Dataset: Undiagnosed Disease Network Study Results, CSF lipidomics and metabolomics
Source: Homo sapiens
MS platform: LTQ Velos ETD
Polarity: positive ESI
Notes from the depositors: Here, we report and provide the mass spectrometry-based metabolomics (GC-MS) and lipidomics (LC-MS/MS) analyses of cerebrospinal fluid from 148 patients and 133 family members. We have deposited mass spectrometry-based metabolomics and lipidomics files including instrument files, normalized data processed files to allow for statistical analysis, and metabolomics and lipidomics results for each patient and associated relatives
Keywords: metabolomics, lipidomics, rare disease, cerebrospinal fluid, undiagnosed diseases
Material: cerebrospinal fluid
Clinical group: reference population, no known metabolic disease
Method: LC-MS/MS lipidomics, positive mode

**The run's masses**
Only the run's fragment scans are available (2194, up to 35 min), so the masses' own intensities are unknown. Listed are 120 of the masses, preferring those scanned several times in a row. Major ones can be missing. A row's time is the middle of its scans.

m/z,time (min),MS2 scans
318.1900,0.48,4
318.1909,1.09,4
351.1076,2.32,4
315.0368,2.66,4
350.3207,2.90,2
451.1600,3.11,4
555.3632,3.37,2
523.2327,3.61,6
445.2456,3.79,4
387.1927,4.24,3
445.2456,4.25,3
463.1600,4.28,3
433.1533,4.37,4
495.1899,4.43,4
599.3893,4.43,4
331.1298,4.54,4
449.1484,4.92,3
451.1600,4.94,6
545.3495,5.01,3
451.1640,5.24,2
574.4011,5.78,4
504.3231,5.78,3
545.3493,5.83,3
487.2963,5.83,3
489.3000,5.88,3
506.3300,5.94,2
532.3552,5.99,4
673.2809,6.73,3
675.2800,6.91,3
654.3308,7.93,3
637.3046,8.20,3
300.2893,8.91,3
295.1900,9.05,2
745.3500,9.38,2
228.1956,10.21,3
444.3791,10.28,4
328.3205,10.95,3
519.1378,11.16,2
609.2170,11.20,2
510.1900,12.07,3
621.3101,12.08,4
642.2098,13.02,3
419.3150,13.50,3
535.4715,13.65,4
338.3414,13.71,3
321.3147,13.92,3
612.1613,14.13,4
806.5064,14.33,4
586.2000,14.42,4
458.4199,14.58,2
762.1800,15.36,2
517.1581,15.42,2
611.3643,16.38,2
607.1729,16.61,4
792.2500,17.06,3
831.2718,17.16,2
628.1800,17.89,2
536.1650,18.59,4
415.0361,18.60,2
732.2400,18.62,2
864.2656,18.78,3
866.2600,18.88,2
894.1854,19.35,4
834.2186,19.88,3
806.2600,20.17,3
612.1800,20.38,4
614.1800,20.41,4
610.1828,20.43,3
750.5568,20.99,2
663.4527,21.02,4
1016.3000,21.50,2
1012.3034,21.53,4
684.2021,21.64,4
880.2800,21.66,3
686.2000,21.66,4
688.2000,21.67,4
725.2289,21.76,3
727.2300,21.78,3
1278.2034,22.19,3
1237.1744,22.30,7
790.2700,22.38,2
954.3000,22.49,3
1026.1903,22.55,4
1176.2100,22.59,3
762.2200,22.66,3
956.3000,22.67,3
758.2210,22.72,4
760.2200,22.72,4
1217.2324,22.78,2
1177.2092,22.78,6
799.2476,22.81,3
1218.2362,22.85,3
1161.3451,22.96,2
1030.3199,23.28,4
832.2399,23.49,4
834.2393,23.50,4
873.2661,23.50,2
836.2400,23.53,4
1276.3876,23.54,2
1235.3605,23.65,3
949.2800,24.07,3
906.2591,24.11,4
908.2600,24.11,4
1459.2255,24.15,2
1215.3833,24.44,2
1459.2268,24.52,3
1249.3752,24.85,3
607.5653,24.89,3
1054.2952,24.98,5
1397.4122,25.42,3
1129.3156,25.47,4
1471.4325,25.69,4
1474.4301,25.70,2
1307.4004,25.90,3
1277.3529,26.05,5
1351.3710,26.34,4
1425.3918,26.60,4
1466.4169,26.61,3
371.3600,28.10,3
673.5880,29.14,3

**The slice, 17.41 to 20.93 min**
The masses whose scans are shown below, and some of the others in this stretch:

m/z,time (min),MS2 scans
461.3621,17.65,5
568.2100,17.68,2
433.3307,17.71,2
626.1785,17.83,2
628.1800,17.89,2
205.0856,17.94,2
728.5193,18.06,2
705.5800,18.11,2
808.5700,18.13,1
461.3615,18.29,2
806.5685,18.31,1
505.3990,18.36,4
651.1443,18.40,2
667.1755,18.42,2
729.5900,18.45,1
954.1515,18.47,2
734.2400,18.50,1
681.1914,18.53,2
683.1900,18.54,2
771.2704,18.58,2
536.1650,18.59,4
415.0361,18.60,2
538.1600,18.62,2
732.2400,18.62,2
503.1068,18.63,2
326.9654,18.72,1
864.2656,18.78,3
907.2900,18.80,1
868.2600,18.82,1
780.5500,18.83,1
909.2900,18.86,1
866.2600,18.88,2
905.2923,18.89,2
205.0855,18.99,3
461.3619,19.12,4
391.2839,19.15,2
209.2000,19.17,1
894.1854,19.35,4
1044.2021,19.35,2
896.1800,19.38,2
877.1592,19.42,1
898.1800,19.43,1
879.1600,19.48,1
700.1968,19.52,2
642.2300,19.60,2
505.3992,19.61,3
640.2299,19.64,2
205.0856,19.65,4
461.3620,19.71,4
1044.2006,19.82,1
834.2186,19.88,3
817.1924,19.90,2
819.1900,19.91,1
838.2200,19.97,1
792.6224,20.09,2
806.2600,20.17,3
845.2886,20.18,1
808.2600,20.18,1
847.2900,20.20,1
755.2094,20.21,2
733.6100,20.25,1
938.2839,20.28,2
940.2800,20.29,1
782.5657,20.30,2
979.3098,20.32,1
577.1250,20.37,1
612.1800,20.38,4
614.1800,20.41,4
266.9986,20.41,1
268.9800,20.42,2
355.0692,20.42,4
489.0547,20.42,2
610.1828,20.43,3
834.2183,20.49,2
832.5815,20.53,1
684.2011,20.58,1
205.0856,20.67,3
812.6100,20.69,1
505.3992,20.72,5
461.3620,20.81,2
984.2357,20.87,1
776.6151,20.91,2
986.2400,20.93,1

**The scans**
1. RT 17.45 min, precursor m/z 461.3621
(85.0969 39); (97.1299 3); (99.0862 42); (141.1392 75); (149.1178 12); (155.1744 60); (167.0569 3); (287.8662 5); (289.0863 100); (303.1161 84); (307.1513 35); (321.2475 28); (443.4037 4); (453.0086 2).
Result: Tentative composition C29H49O4+. This scan alone may not settle the call. Much of the strong signal is not assigned to this ion.

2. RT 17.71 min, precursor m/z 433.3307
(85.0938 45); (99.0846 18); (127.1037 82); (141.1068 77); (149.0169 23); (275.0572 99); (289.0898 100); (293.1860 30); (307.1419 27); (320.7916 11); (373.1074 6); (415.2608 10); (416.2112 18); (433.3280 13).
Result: Tentative composition C27H45O4+. This scan alone may not settle the call. Much of the strong signal is not assigned to this ion.

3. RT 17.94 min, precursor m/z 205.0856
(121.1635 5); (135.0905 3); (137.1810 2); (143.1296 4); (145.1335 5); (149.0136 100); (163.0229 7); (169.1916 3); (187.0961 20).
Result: Composition C12H13O3+; not identified further. This scan alone may not settle the call. Much of the strong signal is not assigned to this ion.

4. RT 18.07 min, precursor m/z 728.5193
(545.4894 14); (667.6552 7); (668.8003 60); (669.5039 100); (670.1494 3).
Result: Ion C38H76NNaO8P+, likely [M+Na]+ of C38H76NO8P; structure open. Confidence 0.84. Likely class: Glycerophospholipids. This scan alone may not settle the call.

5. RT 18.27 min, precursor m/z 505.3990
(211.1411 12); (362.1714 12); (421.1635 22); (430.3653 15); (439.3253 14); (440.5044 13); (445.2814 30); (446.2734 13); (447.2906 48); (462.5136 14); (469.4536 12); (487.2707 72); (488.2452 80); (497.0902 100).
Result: Tentative composition C30H53N2O4+. This scan alone may not settle the call. Much of the strong signal is not assigned to this ion.

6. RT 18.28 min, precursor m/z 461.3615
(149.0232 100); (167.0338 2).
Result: Composition C29H49O4+; not identified further. Confidence 0.99. Likely class: Benzene and substituted derivatives.
Peak formulas, by exact mass: 149.0232: C8H5O3+

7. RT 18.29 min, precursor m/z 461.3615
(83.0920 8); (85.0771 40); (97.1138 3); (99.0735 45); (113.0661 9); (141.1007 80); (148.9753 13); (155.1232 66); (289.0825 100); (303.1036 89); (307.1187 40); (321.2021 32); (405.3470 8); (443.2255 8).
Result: Composition C29H49O4+; not identified further. This scan alone may not settle the call. Much of the strong signal is not assigned to this ion.

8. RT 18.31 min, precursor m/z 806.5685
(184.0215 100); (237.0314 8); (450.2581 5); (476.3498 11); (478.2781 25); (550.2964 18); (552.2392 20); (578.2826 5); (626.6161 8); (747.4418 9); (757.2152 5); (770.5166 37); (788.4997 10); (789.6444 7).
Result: Tentative composition C46H81NO8P+. This scan alone may not settle the call.

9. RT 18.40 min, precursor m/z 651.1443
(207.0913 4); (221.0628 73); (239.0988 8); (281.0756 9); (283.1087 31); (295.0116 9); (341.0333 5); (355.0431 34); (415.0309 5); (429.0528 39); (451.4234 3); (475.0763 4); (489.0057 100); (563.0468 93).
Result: Likely siloxane background ion. This scan alone may not settle the call. Confidence 0.93.

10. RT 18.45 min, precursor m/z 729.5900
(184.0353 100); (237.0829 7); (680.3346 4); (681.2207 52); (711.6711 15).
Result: Tentative composition C41H82N2O6P+. This scan alone may not settle the call.

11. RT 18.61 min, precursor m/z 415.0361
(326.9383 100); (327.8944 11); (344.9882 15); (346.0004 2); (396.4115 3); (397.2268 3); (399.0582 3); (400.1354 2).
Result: Likely inorganic or metal-containing ion. This scan alone may not settle the call. Confidence 0.78.

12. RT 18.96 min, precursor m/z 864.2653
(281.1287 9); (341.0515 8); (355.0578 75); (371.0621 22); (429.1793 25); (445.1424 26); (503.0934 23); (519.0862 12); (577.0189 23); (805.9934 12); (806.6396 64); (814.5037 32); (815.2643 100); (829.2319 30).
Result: Likely siloxane background ion. This scan alone may not settle the call. Confidence 0.93.

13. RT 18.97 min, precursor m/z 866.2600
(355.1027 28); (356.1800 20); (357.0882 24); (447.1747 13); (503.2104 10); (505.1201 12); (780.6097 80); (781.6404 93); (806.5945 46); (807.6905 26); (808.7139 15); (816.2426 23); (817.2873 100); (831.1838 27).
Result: Likely siloxane background ion. This scan alone may not settle the call. Confidence 0.78.

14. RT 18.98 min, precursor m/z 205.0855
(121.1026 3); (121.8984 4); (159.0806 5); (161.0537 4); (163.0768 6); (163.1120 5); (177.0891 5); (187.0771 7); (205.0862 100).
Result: Ion C12H13O3+, likely [M+H]+ of C12H12O3; structure open. Confidence 0.71.
Peak formulas, by exact mass: 121.1026: C9H13+ loss of C3O3; 159.0806: C11H11O+ loss of CH2O2; 163.0768: C10H11O2+ loss of C2H2O; 187.0771: C12H11O2+ loss of H2O; 205.0862: C12H13O3+ (precursor)

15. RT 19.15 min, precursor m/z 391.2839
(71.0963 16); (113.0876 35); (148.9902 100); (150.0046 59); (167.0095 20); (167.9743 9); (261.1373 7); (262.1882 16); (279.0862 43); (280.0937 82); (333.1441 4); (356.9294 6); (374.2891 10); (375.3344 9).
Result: Tentative composition C24H39O4+. This scan alone may not settle the call. Much of the strong signal is not assigned to this ion.

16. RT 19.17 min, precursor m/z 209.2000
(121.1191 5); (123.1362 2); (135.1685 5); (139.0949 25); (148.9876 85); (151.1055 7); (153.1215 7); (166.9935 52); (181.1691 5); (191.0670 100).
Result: Tentative composition C13H25N2+. This scan alone may not settle the call. Much of the strong signal is not assigned to this ion.

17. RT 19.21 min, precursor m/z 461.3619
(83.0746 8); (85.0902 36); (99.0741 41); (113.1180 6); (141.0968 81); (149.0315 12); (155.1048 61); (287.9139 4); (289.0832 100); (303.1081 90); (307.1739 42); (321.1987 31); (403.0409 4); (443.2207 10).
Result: Composition C29H49O4+; not identified further. This scan alone may not settle the call. Much of the strong signal is not assigned to this ion.

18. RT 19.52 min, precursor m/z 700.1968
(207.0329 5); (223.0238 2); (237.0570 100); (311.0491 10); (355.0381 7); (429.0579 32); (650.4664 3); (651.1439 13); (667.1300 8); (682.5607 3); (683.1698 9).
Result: Likely siloxane background ion. This scan alone may not settle the call. Confidence 0.93.

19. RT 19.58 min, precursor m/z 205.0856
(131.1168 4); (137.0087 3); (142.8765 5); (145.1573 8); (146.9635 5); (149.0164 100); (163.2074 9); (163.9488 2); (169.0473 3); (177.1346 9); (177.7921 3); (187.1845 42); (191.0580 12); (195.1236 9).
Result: Tentative composition C12H13O3+. May be an in-source fragment. Much of the strong signal is not assigned to this ion.

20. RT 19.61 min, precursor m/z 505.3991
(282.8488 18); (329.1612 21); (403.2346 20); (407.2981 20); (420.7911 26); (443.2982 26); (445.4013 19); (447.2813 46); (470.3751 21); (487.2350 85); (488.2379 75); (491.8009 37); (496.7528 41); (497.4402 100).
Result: Tentative composition C30H53N2O4+. This scan alone may not settle the call. Much of the strong signal is not assigned to this ion.

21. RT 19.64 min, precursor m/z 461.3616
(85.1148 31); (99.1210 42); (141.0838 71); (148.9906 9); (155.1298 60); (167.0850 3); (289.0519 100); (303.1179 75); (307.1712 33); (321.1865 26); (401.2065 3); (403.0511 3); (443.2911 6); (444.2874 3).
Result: Tentative composition C29H49O4+. This scan alone may not settle the call. Much of the strong signal is not assigned to this ion.

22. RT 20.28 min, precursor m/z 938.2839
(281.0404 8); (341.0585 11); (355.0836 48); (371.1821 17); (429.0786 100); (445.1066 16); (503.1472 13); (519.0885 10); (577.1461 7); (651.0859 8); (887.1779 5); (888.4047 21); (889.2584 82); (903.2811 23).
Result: Likely siloxane background ion. This scan alone may not settle the call. Confidence 0.93.

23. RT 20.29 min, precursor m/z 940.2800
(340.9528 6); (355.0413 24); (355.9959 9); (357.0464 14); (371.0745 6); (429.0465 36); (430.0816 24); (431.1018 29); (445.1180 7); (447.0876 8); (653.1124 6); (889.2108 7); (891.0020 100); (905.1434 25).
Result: Likely siloxane background ion. This scan alone may not settle the call. Confidence 0.93.

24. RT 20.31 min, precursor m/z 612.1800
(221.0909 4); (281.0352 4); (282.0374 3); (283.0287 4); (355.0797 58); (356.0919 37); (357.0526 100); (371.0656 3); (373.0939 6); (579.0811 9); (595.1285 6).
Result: Likely siloxane background ion. This scan alone may not settle the call. Confidence 0.93.

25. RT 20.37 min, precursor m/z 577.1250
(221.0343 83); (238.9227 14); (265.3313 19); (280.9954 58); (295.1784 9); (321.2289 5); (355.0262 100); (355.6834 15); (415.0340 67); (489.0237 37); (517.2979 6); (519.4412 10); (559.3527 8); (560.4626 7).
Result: Likely siloxane background ion. This scan alone may not settle the call. Confidence 0.93.

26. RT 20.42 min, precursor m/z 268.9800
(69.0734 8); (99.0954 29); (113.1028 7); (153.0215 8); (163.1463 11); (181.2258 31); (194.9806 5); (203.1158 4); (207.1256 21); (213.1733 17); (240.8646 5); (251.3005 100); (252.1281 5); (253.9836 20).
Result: Likely inorganic or metal-containing ion. This scan alone may not settle the call. Confidence 0.72.

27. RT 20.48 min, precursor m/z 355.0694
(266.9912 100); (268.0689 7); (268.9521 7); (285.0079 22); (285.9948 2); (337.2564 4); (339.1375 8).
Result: Likely siloxane background ion. This scan alone may not settle the call. Confidence 0.93.

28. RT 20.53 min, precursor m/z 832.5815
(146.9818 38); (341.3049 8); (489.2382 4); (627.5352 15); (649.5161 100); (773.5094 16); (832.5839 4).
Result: Tentatively the lipid PC 38:4 (C46H84NO8P, [M+Na]+). Confidence 0.50.
Peak formulas, by exact mass: 146.9818: C2H5NaO4P+; 341.3049: C21H41O3+; 489.2382: C25H39NaO6P+; 773.5094: C43H75NaO8P+ loss of C3H9N; 832.5839: C46H84NNaO8P+ (precursor)

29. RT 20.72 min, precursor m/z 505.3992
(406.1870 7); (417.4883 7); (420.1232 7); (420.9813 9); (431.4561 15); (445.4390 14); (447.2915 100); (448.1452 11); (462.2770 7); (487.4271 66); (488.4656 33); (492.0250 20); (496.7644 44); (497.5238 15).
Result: Tentative composition C30H53N2O4+. This scan alone may not settle the call. Much of the strong signal is not assigned to this ion.

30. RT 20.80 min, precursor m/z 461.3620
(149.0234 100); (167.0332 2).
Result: Ion C29H49O4+, likely [M+H]+ of C29H48O4; structure open. Confidence 0.98. Likely class: Benzene and substituted derivatives.
Candidates for C29H48O4 [M+H]+, with the chance of each: 1-O-decyl 2-O-undecyl benzene-1,2-dicarboxylate, CCCCCCCCCCCOC(=O)c1ccccc1C(=O)OCCCCCCCCCC 0.23; 2-henicosoxycarbonylbenzoic acid, CCCCCCCCCCCCCCCCCCCCCOC(=O)c1ccccc1C(=O)O 0.11; none of these 0.66
Peak formulas, by exact mass: 149.0234: C8H5O3+

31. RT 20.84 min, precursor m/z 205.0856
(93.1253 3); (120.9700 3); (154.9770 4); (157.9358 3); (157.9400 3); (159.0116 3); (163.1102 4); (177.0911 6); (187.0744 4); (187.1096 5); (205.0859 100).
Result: Tentative composition C12H13O3+.

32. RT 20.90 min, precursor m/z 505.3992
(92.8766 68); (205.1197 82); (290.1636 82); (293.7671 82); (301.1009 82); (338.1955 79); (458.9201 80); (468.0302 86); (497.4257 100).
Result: Tentative composition C30H53N2O4+. This scan alone may not settle the call.

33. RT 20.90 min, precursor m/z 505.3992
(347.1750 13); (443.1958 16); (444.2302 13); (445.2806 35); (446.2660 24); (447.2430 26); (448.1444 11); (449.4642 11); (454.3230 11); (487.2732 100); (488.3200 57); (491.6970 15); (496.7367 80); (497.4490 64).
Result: Tentative composition C30H53N2O4+. This scan alone may not settle the call.

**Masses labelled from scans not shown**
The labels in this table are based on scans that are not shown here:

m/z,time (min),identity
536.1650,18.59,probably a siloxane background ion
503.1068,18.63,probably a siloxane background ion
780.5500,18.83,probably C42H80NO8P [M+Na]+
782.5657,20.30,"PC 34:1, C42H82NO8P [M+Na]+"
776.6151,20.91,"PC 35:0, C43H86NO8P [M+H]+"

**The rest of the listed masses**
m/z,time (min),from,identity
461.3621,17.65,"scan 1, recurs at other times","tentatively C29H49O4+ (the spectrum may be mixed) (perhaps background, or a peak's tail)"
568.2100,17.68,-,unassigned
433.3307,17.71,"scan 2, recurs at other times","tentatively C27H45O4+ (the spectrum may be mixed) (perhaps background, or a peak's tail)"
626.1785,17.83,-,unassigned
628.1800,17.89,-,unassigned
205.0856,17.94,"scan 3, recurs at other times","probably C12H13O3+ (the spectrum may be mixed) (perhaps background, or a peak's tail)"
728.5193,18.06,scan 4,probably C38H76NO8P [M+Na]+
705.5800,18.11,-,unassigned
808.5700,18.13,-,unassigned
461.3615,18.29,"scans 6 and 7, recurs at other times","C29H49O4+ (perhaps background, or a peak's tail)"
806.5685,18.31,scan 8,tentatively C46H81NO8P+
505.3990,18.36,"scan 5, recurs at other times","tentatively C30H53N2O4+ (the spectrum may be mixed) (perhaps background, or a peak's tail)"
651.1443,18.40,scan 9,probably a siloxane background ion
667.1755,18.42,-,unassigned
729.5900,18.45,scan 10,tentatively C41H82N2O6P+
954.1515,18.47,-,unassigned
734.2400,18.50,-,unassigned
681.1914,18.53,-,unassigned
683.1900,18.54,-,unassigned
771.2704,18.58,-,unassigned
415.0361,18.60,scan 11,probably an inorganic or metal-containing ion
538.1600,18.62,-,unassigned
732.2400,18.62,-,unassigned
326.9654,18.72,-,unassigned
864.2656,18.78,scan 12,probably a siloxane background ion
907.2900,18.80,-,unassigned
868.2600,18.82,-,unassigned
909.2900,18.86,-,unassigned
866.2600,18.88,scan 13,probably a siloxane background ion
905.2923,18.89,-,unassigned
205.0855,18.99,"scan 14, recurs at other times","probably C12H12O3 [M+H]+ (perhaps background, or a peak's tail)"
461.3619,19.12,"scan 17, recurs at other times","probably C29H49O4+ (the spectrum may be mixed) (perhaps background, or a peak's tail)"
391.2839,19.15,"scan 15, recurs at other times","tentatively C24H39O4+ (the spectrum may be mixed) (perhaps background, or a peak's tail)"
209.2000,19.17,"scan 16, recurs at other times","tentatively C13H25N2+ (the spectrum may be mixed) (perhaps background, or a peak's tail)"
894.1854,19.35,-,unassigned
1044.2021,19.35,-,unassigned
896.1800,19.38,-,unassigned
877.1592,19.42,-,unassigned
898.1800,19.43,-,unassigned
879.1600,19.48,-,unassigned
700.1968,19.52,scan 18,probably a siloxane background ion
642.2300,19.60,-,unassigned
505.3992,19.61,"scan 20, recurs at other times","tentatively C30H53N2O4+ (the spectrum may be mixed) (perhaps background, or a peak's tail)"
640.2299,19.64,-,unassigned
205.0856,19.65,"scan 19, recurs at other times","tentatively C12H13O3+ (the spectrum may be mixed) (perhaps background, or a peak's tail)"
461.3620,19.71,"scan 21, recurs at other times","tentatively C29H49O4+ (the spectrum may be mixed) (perhaps background, or a peak's tail)"
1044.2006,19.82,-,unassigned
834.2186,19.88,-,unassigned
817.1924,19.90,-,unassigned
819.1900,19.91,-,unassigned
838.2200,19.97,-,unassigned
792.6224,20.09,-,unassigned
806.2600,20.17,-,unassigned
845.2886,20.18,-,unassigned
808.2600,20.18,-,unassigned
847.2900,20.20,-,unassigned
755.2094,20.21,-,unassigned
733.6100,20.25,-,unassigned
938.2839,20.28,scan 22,probably a siloxane background ion
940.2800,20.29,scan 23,probably a siloxane background ion
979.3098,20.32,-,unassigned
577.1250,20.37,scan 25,probably a siloxane background ion
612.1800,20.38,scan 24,probably a siloxane background ion
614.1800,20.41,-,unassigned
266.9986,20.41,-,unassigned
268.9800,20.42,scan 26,probably an inorganic or metal-containing ion
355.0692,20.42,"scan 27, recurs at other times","probably a siloxane background ion (perhaps background, or a peak's tail)"
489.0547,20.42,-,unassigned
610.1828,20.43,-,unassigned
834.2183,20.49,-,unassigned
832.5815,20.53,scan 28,"tentatively PC 38:4, C46H84NO8P [M+Na]+"
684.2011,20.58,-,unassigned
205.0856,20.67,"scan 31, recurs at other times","tentatively C12H13O3+ (perhaps background, or a peak's tail)"
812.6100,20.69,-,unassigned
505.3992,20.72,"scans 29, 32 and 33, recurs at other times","tentatively C30H53N2O4+ (the spectrum may be mixed) (perhaps background, or a peak's tail)"
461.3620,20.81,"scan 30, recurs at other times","probably C29H48O4 [M+H]+ (perhaps background, or a peak's tail)"
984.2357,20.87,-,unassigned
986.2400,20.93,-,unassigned